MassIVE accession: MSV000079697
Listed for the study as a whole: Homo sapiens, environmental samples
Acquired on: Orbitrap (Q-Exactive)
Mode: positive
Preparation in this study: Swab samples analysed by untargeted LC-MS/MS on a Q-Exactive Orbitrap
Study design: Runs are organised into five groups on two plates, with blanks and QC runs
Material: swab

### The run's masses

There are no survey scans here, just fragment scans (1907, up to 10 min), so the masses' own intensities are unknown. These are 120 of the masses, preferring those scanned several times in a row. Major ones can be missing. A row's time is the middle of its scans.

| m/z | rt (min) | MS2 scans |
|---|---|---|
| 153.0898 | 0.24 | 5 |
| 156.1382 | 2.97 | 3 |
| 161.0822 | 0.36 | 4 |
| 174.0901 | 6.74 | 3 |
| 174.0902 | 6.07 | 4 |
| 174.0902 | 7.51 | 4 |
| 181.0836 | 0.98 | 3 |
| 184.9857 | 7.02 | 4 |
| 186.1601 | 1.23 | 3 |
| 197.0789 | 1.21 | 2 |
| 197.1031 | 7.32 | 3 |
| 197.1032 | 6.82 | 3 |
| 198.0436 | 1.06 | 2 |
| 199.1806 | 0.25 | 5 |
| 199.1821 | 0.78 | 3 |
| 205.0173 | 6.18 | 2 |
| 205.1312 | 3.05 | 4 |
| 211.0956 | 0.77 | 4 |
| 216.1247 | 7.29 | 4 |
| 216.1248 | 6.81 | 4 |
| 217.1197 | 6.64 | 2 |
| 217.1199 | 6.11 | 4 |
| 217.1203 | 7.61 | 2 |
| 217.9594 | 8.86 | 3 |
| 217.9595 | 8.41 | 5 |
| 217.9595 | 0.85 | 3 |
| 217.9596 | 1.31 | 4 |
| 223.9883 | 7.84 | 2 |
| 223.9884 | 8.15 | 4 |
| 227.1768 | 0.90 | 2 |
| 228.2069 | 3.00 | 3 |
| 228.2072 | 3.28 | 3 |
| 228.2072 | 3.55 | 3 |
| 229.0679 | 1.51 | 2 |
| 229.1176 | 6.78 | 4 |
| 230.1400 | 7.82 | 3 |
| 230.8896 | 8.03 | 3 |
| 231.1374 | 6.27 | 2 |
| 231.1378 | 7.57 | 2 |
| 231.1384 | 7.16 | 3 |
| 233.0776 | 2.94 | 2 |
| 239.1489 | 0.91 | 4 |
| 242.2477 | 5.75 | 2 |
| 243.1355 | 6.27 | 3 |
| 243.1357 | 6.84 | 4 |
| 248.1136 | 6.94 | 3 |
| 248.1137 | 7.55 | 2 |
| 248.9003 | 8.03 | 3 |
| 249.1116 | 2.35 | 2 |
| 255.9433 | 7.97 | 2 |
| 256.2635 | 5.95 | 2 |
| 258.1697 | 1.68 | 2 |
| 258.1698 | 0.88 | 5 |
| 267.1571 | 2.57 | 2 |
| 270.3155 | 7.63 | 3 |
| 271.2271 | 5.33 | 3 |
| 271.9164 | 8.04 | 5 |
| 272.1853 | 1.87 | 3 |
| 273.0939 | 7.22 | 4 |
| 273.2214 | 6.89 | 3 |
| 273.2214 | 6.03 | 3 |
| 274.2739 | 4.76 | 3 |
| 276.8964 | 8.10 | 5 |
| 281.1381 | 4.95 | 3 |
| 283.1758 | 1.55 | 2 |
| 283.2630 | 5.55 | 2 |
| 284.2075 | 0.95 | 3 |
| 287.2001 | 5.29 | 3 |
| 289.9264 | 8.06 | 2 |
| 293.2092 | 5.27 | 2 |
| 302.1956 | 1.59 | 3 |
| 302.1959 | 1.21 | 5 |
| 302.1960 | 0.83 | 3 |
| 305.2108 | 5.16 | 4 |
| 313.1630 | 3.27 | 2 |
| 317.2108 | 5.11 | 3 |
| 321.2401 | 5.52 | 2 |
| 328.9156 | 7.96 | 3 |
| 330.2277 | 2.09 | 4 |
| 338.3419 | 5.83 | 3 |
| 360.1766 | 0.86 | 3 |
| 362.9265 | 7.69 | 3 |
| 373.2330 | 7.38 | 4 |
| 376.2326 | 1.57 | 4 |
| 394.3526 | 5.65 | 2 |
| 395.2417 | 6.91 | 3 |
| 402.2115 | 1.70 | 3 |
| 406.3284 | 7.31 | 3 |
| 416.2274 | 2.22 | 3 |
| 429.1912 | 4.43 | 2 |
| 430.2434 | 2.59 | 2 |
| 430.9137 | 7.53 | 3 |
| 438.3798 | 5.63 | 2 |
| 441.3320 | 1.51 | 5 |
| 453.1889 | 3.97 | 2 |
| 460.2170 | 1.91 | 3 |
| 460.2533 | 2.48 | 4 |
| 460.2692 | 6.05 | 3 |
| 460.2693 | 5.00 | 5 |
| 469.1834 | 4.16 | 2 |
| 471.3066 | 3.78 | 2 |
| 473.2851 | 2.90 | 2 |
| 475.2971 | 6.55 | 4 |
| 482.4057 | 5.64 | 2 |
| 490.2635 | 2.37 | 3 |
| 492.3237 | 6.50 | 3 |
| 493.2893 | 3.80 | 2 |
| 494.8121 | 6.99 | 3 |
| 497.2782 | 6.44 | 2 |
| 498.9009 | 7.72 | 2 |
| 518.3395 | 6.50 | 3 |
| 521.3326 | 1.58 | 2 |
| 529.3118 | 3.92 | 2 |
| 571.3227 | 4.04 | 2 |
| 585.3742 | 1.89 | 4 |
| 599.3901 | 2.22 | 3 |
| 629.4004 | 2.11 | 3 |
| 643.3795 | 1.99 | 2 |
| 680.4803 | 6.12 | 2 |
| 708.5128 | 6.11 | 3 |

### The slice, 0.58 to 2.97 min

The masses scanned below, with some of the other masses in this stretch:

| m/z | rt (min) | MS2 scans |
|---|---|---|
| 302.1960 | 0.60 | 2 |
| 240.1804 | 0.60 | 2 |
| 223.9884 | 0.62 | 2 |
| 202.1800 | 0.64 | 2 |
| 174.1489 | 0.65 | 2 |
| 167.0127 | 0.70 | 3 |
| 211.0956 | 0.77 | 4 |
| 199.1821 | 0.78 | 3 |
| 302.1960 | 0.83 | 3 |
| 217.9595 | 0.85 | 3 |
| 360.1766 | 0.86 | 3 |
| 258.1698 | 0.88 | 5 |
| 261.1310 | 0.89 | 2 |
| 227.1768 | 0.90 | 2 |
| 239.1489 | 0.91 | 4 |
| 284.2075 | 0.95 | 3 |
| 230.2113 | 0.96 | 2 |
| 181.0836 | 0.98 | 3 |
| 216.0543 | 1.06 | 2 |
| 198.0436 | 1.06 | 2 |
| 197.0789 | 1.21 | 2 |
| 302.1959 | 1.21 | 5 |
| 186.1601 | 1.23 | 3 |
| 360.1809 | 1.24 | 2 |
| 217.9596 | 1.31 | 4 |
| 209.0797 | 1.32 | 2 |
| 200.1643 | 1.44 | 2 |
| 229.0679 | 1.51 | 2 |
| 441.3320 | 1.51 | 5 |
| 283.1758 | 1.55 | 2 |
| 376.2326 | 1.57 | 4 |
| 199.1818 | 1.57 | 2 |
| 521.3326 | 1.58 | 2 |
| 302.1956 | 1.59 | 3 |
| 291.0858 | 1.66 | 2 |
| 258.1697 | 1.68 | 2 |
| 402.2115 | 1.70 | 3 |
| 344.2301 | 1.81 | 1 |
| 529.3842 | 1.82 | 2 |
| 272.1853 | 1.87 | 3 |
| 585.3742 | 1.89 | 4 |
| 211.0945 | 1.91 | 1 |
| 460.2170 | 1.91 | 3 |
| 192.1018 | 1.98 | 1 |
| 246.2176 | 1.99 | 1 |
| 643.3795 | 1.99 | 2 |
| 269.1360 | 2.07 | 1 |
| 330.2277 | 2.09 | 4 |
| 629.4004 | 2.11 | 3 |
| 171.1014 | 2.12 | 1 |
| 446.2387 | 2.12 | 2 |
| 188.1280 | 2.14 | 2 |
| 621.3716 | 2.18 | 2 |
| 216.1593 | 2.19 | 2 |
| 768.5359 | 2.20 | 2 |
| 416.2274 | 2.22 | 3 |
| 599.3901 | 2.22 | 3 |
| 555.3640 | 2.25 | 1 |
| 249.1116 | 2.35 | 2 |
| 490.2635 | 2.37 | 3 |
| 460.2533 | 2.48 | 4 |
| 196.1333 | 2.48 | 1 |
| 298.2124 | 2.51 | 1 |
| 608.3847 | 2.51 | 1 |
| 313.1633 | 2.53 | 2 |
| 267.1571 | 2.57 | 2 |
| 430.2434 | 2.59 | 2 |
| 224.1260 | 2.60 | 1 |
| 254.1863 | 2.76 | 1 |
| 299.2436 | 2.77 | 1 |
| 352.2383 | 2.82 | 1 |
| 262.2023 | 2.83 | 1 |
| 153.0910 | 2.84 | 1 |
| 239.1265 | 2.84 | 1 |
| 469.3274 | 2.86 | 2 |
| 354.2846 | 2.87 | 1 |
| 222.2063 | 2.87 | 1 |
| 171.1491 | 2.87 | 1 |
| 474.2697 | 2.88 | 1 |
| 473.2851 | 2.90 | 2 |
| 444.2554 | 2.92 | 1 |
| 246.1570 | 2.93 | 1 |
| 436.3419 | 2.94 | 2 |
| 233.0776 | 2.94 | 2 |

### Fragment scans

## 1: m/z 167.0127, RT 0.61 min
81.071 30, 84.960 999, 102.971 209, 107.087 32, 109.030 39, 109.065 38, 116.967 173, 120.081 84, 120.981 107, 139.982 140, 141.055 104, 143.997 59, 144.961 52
Likely inorganic or metal-containing ion. Estimated probability 0.80.

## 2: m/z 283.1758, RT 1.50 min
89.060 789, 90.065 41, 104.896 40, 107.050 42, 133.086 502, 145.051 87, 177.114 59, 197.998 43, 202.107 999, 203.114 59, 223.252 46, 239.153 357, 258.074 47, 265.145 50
Composition C12H27O7+; not identified further. A better scan would help confirm this.

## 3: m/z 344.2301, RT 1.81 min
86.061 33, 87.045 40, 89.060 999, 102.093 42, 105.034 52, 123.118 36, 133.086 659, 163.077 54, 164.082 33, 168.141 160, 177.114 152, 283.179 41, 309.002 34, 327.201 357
Ion formula probably C18H31N3NaO2+. Another ion of the same compound would help confirm this. Estimated probability 0.52.

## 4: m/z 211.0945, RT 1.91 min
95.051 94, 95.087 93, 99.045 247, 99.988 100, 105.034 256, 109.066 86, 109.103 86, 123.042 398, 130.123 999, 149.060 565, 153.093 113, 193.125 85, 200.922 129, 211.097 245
Ion formula probably C9H16NaO4+. The call may need more than this one scan.

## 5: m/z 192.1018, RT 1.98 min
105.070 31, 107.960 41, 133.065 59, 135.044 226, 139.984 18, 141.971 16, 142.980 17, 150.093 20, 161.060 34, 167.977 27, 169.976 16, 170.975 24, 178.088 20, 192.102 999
Losses from the precursor: CH5N to 161.060. Composition C11H14NO2+; not identified further. A better scan would help confirm this. Estimated probability 0.98.

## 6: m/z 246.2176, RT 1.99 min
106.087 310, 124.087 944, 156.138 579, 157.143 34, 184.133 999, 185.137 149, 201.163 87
Small ions: 156.138 C9H18NO+, 106.087 C4H12NO2+. Formula candidates: C12H28N3O2+ 0.14.

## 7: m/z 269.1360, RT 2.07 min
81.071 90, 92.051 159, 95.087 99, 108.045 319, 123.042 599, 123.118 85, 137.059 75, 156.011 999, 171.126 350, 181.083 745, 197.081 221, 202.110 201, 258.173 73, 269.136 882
Ion formula probably C12H22NaO5+. Another ion of the same compound would help confirm this.

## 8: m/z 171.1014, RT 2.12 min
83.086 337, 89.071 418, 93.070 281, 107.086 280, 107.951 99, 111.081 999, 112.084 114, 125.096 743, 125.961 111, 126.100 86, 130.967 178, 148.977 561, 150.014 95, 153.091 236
Losses from the precursor: H2O to 153.091, CH2O2 to 125.096, C2H4O2 to 111.081, CH2O2 + H2O to 107.086. Likely formula C9H14O3 ([M+H]+, ion C9H15O3+). A better scan would help confirm this. Estimated probability 0.86.

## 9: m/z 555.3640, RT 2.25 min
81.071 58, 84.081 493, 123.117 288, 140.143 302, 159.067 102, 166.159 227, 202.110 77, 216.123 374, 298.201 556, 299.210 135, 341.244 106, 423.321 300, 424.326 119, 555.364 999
Likely formula C29H50N2O8 ([M+H]+, ion C29H51N2O8+). Estimated probability 0.88.

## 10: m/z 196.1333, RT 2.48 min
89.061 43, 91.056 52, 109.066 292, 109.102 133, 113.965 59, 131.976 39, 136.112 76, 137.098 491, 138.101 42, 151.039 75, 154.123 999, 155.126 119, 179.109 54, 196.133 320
Losses from the precursor: C2H2O to 154.123. Composition C11H18NO2+; not identified further. A better scan would help confirm this. Estimated probability 0.96.

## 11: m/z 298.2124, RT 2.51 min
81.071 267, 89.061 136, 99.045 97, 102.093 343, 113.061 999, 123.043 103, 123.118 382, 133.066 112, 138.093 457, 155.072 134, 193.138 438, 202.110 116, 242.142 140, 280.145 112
Unknown.

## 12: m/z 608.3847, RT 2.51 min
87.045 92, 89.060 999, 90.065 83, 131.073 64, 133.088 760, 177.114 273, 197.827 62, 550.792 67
Composition C26H58NO14+; not identified further. Another ion of the same compound would help confirm this.

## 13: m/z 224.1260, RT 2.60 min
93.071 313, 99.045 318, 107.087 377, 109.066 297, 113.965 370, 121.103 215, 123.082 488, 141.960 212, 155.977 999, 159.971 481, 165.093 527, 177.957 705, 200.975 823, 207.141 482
Not annotated.

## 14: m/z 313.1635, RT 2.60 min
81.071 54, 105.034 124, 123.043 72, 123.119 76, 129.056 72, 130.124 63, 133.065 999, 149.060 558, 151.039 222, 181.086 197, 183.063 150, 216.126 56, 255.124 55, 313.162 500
Formula candidates: C16H25O6+ 0.20.

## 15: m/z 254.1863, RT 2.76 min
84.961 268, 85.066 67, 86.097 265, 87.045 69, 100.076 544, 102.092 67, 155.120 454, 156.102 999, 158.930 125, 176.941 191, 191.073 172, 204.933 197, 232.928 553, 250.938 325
Small ions: 156.102 C8H14NO2+, 100.076 C5H10NO+, 86.097 C5H12N+. Often a marker: 86.097 (leucine or isoleucine immonium); isomers are possible.

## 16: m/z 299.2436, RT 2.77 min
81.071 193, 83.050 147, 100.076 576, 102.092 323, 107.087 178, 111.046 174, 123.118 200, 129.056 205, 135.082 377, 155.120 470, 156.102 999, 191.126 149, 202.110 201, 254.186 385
Losses from the precursor: C2H7N to 254.186. Small ions: 156.102 C8H14NO2+, 102.092 C5H12NO+, 100.076 C5H10NO+.

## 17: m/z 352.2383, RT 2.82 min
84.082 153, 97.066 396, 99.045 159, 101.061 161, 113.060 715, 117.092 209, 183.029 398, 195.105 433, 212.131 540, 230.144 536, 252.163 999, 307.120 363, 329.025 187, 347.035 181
Small ions: 117.092 C6H13O2+, 113.060 C6H9O2+.

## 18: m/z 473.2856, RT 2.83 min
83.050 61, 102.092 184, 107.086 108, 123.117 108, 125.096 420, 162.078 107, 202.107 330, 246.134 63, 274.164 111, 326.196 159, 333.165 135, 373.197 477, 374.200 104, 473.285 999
Small ions: 125.096 C8H13O+, 123.117 C9H15+, 107.086 C8H11+, 102.092 C5H12NO+, 83.050 C5H7O+. Formula candidates: C23H41N2O8+ 0.37.

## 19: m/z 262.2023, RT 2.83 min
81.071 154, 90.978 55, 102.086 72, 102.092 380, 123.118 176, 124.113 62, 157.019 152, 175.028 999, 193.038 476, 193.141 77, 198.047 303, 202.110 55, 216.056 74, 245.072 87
Small ions: 102.092 C5H12NO+.

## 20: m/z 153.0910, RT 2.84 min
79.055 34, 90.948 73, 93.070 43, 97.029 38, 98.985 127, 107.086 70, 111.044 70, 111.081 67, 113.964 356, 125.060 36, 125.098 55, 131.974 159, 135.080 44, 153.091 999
Losses from the precursor: H2O to 135.080, C2H2O to 111.081, C3H6 to 111.044, CH2O2 to 107.086. Ion formula probably C9H13O2+.

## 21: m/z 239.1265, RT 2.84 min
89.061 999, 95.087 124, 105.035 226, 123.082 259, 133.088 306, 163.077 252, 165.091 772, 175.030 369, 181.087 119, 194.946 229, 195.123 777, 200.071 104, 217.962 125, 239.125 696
Not annotated.

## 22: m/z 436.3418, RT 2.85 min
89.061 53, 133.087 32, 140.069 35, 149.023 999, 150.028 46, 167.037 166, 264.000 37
Likely formula C26H42O4 ([M+NH4]+, ion C26H46NO4+). Estimated probability 0.83. Likely class: Benzene and substituted derivatives.
Structure candidates for C26H42O4 [M+NH4]+, most likely first:
  Dinonyl phthalate, CCCCCCCCCOC(=O)c1ccccc1C(=O)OCCCCCCCCC, p=10%
  dinonan-2-yl benzene-1,3-dicarboxylate, CCCCCCCC(C)OC(=O)c1cccc(C(=O)OC(C)CCCCCCC)c1, p=3%
  Di(2,6-dimethyl-4-heptyl) phthalate, CC(C)CC(CC(C)C)OC(=O)c1ccccc1C(=O)OC(CC(C)C)CC(C)C, p=3%
  other, p=84%

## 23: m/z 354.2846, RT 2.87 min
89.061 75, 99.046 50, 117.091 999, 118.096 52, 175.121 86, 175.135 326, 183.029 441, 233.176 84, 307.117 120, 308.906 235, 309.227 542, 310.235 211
Losses from the precursor: C2H7N to 309.227. Composition C17H40NO6+; not identified further.

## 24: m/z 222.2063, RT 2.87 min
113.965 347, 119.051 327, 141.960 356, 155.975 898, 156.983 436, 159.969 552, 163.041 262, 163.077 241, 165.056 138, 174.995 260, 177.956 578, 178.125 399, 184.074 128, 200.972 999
No confident match or formula.

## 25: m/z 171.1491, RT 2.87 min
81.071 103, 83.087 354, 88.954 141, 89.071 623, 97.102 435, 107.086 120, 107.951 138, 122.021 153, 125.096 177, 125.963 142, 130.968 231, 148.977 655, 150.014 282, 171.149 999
Ion formula probably C9H19N2O+.

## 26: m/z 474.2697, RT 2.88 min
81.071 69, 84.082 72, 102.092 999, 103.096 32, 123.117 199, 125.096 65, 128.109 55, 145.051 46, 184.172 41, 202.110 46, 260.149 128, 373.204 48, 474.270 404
Likely formula C23H39NO9 ([M+H]+, ion C23H40NO9+). A better scan would help confirm this. Estimated probability 0.87.
Structure candidates for C23H39NO9 [M+H]+, most likely first:
  COC(=O)CCC(=O)OCCOCCN1C(C)(C)CC(OC(=O)CCC(=O)OC)CC1(C)C (in silico), p=18%
  other, p=82%

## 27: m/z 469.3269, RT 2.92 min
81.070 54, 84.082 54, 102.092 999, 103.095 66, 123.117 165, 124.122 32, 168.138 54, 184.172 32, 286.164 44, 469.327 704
Ion formula probably C25H45N2O6+. Estimated probability 0.52.

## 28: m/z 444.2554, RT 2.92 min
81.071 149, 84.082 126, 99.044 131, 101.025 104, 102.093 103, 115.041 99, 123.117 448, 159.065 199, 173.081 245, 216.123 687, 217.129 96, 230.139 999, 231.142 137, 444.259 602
Small ions: 123.117 C9H15+, 99.044 C5H7O2+.

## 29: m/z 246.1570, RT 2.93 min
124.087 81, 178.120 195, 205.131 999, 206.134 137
Ion formula probably C12H21N3NaO+. Another ion of the same compound would help confirm this. Estimated probability 0.64.

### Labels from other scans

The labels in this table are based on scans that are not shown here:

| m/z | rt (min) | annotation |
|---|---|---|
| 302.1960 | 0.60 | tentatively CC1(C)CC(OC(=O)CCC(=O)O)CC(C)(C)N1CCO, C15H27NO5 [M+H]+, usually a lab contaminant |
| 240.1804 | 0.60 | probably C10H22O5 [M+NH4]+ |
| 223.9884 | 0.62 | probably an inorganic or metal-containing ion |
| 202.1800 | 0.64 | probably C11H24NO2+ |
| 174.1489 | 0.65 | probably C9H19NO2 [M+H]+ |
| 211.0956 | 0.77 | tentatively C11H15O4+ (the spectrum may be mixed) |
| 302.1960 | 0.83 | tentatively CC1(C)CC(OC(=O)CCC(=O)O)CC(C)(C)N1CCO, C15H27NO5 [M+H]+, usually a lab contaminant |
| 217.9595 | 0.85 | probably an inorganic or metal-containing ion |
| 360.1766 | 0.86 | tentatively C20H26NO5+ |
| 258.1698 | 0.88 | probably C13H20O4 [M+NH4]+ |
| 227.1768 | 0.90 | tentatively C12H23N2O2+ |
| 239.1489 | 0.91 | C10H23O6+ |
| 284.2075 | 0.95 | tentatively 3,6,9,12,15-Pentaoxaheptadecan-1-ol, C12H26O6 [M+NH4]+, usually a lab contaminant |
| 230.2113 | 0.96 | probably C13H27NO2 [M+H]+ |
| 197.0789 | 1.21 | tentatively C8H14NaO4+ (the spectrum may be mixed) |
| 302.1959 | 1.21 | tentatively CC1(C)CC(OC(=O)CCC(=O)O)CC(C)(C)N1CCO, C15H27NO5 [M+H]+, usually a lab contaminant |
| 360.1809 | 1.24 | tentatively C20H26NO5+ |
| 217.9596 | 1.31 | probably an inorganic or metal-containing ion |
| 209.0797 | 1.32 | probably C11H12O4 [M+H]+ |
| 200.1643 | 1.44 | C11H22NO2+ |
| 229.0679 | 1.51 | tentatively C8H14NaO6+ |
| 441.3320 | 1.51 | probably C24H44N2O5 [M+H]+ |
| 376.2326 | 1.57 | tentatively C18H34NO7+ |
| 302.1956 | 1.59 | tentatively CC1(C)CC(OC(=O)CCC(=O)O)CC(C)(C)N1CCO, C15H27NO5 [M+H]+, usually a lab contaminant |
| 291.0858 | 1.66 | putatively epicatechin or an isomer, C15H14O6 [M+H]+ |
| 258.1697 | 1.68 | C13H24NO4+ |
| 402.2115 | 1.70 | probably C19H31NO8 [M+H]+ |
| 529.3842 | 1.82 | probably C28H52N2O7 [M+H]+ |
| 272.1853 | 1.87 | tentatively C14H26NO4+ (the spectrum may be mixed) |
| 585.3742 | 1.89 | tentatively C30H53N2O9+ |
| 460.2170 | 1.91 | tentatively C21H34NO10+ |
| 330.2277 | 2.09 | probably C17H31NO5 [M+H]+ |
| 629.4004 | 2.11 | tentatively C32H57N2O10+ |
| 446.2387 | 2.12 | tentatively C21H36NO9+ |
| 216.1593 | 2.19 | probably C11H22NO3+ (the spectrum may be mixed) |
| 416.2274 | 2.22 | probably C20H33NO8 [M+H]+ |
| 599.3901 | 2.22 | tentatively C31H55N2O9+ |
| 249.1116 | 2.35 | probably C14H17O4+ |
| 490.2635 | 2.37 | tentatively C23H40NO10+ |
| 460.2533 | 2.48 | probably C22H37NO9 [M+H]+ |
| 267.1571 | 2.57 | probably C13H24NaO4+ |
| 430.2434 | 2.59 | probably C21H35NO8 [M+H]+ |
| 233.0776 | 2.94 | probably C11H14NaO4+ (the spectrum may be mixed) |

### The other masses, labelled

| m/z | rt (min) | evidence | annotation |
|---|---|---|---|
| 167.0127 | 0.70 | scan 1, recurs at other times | probably an inorganic or metal-containing ion (perhaps background, or a peak's tail) |
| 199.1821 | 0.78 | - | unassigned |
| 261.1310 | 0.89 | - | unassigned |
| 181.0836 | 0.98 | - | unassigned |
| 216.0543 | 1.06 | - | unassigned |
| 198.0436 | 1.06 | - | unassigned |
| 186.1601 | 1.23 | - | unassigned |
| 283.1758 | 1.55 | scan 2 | probably C12H27O7+ |
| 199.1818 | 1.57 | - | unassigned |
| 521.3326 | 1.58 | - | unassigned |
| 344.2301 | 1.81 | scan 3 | tentatively C18H31N3NaO2+ |
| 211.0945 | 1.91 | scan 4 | tentatively C9H16NaO4+ |
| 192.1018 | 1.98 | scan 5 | probably C11H14NO2+ |
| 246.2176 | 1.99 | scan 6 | unassigned |
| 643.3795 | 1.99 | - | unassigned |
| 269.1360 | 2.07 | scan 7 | tentatively C12H22NaO5+ |
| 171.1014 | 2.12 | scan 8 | probably C9H14O3 [M+H]+ |
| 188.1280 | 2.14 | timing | probably [M+NH4]+ of the molecule that gives 171.1014 (C9H14O3) |
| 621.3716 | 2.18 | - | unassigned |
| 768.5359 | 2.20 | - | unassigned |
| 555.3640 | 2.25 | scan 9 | probably C29H50N2O8 [M+H]+ |
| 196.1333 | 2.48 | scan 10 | probably C11H18NO2+ |
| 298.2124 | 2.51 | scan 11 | unassigned |
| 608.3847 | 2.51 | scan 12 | probably C26H58NO14+ |
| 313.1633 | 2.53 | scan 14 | unassigned |
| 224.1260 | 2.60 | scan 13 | unassigned |
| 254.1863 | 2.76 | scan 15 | unassigned |
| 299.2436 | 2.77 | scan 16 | unassigned |
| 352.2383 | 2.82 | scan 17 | unassigned |
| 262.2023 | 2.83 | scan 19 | unassigned |
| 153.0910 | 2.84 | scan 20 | tentatively C9H13O2+ |
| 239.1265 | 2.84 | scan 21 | unassigned |
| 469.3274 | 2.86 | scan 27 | tentatively C25H45N2O6+ |
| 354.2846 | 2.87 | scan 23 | probably C17H40NO6+ |
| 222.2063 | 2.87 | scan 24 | unassigned |
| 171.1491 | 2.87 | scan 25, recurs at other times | tentatively C9H19N2O+ (perhaps background, or a peak's tail) |
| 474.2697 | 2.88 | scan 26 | probably C23H39NO9 [M+H]+ |
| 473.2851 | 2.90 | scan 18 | unassigned |
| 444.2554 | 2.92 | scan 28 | unassigned |
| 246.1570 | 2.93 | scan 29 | tentatively C12H21N3NaO+ |
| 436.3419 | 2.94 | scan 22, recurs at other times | probably C26H42O4 [M+NH4]+ (perhaps background, or a peak's tail) |

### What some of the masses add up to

- At 2.12 min, 2 masses probably come from one molecule, C9H14O3: 171.1014 [M+H]+ and 188.1280 [M+NH4]+.